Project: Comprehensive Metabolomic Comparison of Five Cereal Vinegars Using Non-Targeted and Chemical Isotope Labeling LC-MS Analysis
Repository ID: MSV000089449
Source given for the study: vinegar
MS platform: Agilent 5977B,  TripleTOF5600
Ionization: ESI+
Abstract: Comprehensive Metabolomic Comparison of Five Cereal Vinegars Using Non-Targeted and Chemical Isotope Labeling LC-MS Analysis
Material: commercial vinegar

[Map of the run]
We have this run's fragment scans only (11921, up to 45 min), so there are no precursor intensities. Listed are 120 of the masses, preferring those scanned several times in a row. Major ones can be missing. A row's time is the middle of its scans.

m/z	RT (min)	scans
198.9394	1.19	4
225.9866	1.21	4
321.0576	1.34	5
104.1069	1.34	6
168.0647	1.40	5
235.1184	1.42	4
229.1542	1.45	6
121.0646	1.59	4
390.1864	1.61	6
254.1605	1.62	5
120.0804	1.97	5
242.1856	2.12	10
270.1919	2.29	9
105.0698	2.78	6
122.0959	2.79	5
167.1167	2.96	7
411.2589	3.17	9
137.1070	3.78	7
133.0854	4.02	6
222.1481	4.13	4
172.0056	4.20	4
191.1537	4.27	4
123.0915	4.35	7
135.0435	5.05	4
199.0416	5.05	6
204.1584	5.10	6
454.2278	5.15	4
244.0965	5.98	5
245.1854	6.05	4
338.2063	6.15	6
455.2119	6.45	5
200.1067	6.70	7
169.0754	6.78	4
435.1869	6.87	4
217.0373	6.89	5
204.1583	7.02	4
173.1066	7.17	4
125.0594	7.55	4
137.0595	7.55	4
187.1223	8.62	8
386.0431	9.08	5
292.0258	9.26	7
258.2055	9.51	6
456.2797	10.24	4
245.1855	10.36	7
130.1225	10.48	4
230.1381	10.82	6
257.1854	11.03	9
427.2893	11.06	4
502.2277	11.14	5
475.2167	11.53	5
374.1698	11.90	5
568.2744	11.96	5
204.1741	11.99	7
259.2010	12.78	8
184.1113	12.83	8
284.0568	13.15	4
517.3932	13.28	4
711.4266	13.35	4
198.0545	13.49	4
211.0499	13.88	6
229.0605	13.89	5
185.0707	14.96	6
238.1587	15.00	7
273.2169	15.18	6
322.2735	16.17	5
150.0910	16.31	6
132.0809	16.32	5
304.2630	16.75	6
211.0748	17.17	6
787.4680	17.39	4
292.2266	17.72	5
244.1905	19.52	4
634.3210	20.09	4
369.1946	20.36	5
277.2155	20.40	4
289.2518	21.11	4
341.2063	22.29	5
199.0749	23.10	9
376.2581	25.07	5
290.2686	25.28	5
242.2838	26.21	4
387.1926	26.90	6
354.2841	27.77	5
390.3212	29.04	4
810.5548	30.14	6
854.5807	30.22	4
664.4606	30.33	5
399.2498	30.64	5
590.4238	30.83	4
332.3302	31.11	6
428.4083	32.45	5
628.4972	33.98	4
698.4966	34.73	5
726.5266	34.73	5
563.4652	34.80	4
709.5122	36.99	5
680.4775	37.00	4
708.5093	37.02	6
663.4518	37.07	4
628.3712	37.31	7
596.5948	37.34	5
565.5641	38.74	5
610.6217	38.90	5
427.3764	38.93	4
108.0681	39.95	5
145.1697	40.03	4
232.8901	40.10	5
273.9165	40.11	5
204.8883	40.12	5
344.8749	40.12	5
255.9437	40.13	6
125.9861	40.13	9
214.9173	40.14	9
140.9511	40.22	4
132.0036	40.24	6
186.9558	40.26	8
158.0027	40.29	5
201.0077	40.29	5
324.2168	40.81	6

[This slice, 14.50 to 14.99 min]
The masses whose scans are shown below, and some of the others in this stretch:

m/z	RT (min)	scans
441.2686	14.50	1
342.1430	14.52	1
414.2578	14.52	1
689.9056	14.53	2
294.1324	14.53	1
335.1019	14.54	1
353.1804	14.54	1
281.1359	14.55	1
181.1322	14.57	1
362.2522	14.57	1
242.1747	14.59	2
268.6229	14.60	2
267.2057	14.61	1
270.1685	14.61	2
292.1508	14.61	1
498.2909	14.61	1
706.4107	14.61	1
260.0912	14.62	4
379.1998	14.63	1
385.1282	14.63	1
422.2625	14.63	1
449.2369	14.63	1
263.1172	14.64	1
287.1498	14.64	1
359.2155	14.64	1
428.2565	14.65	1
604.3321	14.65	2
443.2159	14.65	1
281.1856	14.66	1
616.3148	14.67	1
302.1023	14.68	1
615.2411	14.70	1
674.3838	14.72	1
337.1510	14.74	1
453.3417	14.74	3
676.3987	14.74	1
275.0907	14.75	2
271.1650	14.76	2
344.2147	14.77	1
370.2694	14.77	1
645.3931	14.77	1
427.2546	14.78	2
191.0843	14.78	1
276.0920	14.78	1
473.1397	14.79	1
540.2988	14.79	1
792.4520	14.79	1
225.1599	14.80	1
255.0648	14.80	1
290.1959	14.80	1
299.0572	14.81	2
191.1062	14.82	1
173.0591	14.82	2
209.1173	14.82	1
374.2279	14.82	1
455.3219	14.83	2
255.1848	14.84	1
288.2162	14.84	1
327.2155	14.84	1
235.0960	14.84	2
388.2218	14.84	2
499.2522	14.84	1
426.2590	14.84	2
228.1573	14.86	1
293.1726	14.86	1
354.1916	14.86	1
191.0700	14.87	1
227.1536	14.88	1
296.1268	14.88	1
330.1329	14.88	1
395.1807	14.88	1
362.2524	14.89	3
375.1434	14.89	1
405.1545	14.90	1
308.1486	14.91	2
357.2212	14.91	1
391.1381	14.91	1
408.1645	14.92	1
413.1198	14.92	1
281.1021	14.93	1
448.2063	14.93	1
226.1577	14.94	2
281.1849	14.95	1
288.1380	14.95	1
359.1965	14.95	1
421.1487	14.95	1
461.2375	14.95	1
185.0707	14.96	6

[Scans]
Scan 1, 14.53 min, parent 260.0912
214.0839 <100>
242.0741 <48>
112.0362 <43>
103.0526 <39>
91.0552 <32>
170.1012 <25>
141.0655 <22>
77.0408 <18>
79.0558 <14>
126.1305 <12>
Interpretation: Ion formula C14H14NO4+; adduct and structure open. A better scan would help confirm this. Some main peaks are unassigned, so the spectrum may be mixed.

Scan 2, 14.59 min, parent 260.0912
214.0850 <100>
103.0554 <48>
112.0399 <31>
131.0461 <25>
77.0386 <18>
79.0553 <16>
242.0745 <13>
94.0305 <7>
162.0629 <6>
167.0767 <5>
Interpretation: C14H14NO4+; most likely C14H13NO4 as [M+H]+. No structure assigned.
Peak formulas, by exact mass:
  77.0386 C6H5+
  79.0553 C6H7+
  103.0554 C8H7+
  112.0399 C5H6NO2+
  214.0850 C13H12NO2+

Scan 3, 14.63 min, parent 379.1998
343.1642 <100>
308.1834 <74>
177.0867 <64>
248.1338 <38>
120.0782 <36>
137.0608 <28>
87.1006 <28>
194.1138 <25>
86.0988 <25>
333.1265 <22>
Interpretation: By mass alone: 137.0608 C8H9O2+.

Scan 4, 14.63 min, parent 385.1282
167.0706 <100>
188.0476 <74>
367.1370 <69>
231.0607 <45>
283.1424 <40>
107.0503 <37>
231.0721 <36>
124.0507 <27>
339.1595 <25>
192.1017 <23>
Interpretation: Tentative composition C21H21O7+. Another ion of the same compound would help confirm this.

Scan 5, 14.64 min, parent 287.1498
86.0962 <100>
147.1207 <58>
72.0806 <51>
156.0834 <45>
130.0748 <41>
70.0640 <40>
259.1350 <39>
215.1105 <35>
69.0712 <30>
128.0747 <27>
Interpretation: By mass alone: 86.0962 C5H12N+, 72.0806 C4H10N+, 70.0640 C4H8N+.

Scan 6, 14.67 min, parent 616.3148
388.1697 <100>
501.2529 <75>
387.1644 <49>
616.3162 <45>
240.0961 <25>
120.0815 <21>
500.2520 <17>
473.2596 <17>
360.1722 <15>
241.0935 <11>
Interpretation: C30H43N6O8+; most likely C30H42N6O8 as [M+H]+. No structure assigned. Class: Polypeptides. What was isolated is the M+1 isotope of that ion.

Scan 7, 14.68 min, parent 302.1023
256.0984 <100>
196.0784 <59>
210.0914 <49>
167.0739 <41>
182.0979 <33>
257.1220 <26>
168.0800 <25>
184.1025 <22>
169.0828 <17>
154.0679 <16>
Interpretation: Tentative composition C16H16NO5+.

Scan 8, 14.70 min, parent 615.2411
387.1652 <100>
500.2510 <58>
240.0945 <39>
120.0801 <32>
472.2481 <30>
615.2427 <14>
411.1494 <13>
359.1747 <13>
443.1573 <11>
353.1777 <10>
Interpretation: Candidate ion formulas, none certain: C31H34F3N4O6+ 0.22.

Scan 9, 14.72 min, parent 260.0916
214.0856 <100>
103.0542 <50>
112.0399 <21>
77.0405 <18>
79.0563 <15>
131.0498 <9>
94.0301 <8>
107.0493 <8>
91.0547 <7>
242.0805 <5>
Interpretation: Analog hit: 3-phenyl-2-pyrrolylpropanoic acid | O=C(O)C(Cc1ccccc1)n1cccc1 | [M+H]+ | delta +43.9898 | +CO2. 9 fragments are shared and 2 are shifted. Likely C14H13NO4, observed as [M+H]+. The formula is firmer than the structure.
Peak formulas, by exact mass:
  91.0547 C7H7+
  103.0542 C8H7+
  107.0493 C7H7O+
  112.0399 C5H6NO2+
  131.0498 C9H7O+
  214.0856 C13H12NO2+

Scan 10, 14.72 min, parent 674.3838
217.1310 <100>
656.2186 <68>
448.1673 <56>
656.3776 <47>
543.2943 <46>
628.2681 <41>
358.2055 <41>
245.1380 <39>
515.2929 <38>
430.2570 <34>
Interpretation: Mass differences fit H2O to 656.3776.

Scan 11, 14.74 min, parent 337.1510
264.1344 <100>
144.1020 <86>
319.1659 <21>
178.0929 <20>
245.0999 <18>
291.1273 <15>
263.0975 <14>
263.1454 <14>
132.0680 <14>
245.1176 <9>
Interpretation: Unknown.

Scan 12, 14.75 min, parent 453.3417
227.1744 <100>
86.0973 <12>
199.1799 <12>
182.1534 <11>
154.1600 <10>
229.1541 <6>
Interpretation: Ion formula C24H45N4O4+; adduct and structure open. Class: Carboxylic acids and derivatives.
Peak formulas, by exact mass:
  86.0973 C5H12N+
  154.1600 C10H20N+
  182.1534 C11H20NO+
  199.1799 C11H23N2O+
  227.1744 C12H23N2O2+
  229.1541 C11H21N2O3+

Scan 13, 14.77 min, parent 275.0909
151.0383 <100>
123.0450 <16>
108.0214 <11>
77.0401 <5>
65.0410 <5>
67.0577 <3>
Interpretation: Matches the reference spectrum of 2,2`-Dihydroxy-4,4`-dimethoxybenzophenone. Formula C15H14O5, ion [M+H]+, structure COc1ccc(C(=O)c2ccc(OC)cc2O)c(O)c1.
Peak formulas, by exact mass:
  108.0214 C6H4O2+•
  123.0450 C7H7O2+ from *c1ccc(OC)cc1O
  151.0383 C8H7O3+ from *C(=O)c1ccc(OC)cc1O

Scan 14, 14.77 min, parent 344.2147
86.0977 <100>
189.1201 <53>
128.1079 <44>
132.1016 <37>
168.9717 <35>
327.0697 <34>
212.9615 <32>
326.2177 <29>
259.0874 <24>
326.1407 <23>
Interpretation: By mass alone: 128.1079 C7H14NO+.

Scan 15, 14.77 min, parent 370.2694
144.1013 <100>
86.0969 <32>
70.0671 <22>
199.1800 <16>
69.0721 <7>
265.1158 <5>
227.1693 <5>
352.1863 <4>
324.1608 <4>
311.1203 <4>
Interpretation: By mass alone: 86.0969 C5H12N+. Candidate ion formulas, none certain: C19H36N3O4+ 0.11.

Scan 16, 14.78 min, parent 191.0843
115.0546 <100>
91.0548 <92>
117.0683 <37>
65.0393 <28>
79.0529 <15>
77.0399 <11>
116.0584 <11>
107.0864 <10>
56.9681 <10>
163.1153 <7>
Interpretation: By mass alone: 115.0546 C9H7+, 107.0864 C8H11+, 91.0548 C7H7+, 65.0393 C5H5+.

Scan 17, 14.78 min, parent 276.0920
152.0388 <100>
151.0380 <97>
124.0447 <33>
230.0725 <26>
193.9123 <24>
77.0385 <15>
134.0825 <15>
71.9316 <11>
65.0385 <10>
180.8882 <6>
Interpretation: By mass alone: 65.0385 C5H5+.

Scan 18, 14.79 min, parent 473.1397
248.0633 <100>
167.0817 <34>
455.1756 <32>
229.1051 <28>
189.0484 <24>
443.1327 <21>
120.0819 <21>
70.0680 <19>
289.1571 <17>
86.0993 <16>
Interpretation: Mass differences fit CH2O to 443.1327. By mass alone: 120.0819 C8H10N+.

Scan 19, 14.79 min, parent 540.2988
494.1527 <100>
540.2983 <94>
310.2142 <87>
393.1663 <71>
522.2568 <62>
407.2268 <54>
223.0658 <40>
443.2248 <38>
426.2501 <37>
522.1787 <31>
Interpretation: No annotation.

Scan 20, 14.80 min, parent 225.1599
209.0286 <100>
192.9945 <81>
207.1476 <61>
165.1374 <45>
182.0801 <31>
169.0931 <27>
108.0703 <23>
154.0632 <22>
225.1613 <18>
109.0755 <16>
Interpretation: By mass alone: 109.0755 C6H9N2+.

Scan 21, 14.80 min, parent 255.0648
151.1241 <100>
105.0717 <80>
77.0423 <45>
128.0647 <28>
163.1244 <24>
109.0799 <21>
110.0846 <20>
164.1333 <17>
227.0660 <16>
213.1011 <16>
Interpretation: No confident match or formula.

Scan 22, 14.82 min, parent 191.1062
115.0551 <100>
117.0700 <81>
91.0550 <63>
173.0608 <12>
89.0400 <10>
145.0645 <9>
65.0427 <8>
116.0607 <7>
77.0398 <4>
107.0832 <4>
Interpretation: C12H15O2+; most likely C12H14O2 as [M+H]+. No structure assigned.
Chance of each structure for C12H14O2 [M+H]+:
  [(E)-3-phenylprop-2-enyl] propanoate, CCC(=O)OCC=Cc1ccccc1 0.26
  other 0.74
Peak formulas, by exact mass:
  91.0550 C7H7+
  115.0551 C9H7+
  117.0700 C9H9+
  145.0645 C10H9O+

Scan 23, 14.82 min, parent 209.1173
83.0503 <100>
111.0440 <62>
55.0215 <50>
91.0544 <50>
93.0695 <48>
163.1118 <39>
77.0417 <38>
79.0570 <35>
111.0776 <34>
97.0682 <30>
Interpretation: Ion formula C12H17O3+; adduct and structure open.
Peak formulas, by exact mass:
  83.0503 C5H7O+
  91.0544 C7H7+
  93.0695 C7H9+
  111.0440 C6H7O2+
  163.1118 C11H15O+

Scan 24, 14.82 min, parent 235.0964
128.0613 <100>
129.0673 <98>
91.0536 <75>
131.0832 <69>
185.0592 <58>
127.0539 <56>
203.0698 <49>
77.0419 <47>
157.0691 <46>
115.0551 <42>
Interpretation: Ion formula C13H15O4+; adduct and structure open. A better scan would help confirm this.

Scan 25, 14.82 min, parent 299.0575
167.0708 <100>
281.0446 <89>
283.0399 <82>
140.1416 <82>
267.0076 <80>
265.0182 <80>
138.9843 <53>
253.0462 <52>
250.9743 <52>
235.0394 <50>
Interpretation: Not annotated.

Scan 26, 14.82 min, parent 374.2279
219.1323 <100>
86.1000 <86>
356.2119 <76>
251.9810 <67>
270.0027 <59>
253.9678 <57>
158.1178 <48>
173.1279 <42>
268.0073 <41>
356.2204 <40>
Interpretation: Mass differences fit H2O to 356.2204.

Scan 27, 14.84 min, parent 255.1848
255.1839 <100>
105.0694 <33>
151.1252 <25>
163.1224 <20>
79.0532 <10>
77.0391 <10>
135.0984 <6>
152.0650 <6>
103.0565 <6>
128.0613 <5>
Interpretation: By mass alone: 105.0694 C8H9+, 77.0391 C6H5+.

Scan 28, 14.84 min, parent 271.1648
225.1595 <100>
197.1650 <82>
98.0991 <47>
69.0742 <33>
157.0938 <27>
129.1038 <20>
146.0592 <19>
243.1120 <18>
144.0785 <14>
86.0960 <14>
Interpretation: C13H23N2O4+; most likely C13H22N2O4 as [M+H]+. No structure assigned. Class: Carboxylic acids and derivatives.
Peak formulas, by exact mass:
  86.0960 C5H12N+
  146.0592 C9H8NO+
  197.1650 C11H21N2O+
  225.1595 C12H21N2O2+

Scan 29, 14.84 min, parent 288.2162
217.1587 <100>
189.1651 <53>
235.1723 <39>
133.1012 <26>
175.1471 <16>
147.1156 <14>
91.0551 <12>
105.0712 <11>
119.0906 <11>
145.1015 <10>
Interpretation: C15H30NO4+; most likely C15H26O4 as [M+NH4]+. No structure assigned.
Peak formulas, by exact mass:
  91.0551 C7H7+
  133.1012 C10H13+
  145.1015 C11H13+
  175.1471 C13H19+
  189.1651 C14H21+
  217.1587 C15H21O+

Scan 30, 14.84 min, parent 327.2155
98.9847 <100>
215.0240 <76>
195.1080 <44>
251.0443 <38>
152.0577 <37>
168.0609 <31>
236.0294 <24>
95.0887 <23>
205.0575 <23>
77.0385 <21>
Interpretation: By mass alone: 77.0385 C6H5+.

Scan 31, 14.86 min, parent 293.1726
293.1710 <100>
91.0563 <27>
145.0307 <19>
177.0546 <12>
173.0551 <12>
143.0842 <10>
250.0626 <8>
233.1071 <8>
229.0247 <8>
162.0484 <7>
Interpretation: Appears at about the same time as scan 29, and the two masses fit one molecule, C15H26O4, as [M+NH4]+ there and [M+Na]+ here. So this ion is probably C15H26NaO4+.

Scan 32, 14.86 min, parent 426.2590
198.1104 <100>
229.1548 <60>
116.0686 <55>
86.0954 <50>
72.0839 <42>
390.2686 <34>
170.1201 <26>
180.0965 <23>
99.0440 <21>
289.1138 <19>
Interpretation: Tentative composition C21H36N3O6+.

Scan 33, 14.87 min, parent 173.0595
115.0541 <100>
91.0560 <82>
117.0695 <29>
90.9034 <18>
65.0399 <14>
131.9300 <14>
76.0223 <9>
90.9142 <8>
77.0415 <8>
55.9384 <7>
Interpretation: Ion formula C11H9O2+; adduct and structure open. Another ion of the same compound would help confirm this.
Peak formulas, by exact mass:
  115.0541 C9H7+
  117.0695 C9H9+

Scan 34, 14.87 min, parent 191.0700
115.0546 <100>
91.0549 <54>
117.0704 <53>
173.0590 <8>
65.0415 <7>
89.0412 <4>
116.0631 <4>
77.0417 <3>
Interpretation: C11H11O3+; most likely C11H10O3 as [M+H]+. No structure assigned.
Peak formulas, by exact mass:
  91.0549 C7H7+
  115.0546 C9H7+
  117.0704 C9H9+
  173.0590 C11H9O2+

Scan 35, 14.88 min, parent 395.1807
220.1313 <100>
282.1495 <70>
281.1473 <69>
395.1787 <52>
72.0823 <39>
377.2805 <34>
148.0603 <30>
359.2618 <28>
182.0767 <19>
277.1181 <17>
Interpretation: Not annotated.

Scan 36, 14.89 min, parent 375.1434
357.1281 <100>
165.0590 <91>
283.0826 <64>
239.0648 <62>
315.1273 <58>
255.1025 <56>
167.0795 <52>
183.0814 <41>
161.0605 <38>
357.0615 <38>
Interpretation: Tentative composition C20H23O7+. A better scan would help confirm this.

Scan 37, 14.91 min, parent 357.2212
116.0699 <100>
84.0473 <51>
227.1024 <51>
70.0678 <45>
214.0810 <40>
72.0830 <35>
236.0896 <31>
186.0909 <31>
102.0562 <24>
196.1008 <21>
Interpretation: Tentative composition C17H30N3O5+. What was isolated is the M+1 isotope of that ion.

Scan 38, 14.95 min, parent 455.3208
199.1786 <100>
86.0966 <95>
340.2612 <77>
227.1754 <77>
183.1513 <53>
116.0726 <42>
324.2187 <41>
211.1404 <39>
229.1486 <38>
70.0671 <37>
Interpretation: By mass alone: 86.0966 C5H12N+.

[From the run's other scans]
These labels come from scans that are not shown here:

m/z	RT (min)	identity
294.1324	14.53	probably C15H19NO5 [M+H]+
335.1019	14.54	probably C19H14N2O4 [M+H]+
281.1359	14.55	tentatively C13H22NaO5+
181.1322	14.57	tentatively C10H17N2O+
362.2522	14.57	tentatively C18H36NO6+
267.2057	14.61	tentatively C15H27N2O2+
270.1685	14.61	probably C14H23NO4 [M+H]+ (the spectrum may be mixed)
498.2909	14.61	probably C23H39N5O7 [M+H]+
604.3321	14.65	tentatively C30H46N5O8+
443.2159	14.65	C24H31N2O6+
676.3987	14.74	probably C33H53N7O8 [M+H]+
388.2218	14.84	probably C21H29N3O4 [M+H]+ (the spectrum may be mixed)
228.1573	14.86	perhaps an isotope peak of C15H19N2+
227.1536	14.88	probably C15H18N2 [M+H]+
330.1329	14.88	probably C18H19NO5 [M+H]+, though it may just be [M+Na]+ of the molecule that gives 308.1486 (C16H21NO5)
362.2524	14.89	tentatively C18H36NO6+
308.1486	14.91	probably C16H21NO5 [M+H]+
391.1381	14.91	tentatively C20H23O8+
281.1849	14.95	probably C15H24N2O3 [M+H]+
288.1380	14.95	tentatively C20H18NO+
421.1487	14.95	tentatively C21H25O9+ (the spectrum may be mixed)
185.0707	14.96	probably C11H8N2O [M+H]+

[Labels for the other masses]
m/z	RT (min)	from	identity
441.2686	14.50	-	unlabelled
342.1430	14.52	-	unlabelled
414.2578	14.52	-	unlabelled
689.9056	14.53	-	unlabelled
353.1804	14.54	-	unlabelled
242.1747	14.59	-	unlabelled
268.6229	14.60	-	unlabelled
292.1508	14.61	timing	probably [M+Na]+ of the molecule that gives 270.1685 (C14H23NO4)
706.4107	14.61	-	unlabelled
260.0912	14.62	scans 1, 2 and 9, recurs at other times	probably C14H13NO4 [M+H]+ (perhaps background, or a peak's tail)
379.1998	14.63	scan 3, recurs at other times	unlabelled (perhaps background, or a peak's tail)
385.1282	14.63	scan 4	tentatively C21H21O7+
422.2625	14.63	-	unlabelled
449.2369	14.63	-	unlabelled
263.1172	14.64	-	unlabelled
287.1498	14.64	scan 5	unlabelled
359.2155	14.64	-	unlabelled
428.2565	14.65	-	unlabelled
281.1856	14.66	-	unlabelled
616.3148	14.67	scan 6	perhaps an isotope peak of C30H43N6O8+
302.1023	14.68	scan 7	tentatively C16H16NO5+
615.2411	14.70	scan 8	unlabelled
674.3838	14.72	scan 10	unlabelled
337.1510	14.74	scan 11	unlabelled
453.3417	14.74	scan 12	C24H45N4O4+
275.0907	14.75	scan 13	putatively 2,2`-Dihydroxy-4,4`-dimethoxybenzophenone, C15H14O5 [M+H]+
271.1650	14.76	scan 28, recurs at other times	probably C13H22N2O4 [M+H]+ (perhaps background, or a peak's tail)
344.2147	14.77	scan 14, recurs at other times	unlabelled (perhaps background, or a peak's tail)
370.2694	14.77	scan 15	unlabelled
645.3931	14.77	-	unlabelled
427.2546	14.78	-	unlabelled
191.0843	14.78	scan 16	unlabelled
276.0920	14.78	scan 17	unlabelled
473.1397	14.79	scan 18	unlabelled
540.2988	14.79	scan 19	unlabelled
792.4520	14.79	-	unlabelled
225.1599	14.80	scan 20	unlabelled
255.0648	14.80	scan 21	unlabelled
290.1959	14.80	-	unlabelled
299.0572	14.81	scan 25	unlabelled
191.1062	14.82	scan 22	probably C12H14O2 [M+H]+
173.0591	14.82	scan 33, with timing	probably [M+H-H2O]+ of the molecule that gives 191.0700 (C11H10O3)
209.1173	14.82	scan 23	C12H17O3+
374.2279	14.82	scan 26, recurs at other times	unlabelled (perhaps background, or a peak's tail)
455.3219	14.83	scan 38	unlabelled
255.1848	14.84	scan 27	unlabelled
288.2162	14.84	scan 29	probably C15H26O4 [M+NH4]+
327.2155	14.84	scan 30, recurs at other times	unlabelled (perhaps background, or a peak's tail)
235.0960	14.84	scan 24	probably C13H15O4+
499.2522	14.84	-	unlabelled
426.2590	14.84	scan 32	tentatively C21H36N3O6+
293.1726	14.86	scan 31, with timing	probably [M+Na]+ of the molecule that gives 288.2162 (C15H26O4)
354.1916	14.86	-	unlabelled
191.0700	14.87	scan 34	probably C11H10O3 [M+H]+
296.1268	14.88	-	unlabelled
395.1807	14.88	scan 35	unlabelled
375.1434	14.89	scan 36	tentatively C20H23O7+
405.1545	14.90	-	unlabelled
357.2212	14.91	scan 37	perhaps an isotope peak of C17H30N3O5+
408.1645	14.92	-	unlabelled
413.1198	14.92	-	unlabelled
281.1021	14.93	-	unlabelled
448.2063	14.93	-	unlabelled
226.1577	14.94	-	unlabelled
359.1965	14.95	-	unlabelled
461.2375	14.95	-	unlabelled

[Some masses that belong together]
- At 14.61 min, 2 masses probably come from one molecule, C14H23NO4: 270.1685 [M+H]+ and 292.1508 [M+Na]+.
- At 14.84 min, 2 masses probably come from one molecule, C15H26O4: 288.2162 [M+NH4]+ and 293.1726 [M+Na]+.
- At 14.87 min, 2 masses probably come from one molecule, C11H10O3: 191.0700 [M+H]+ and 173.0591 [M+H-H2O]+.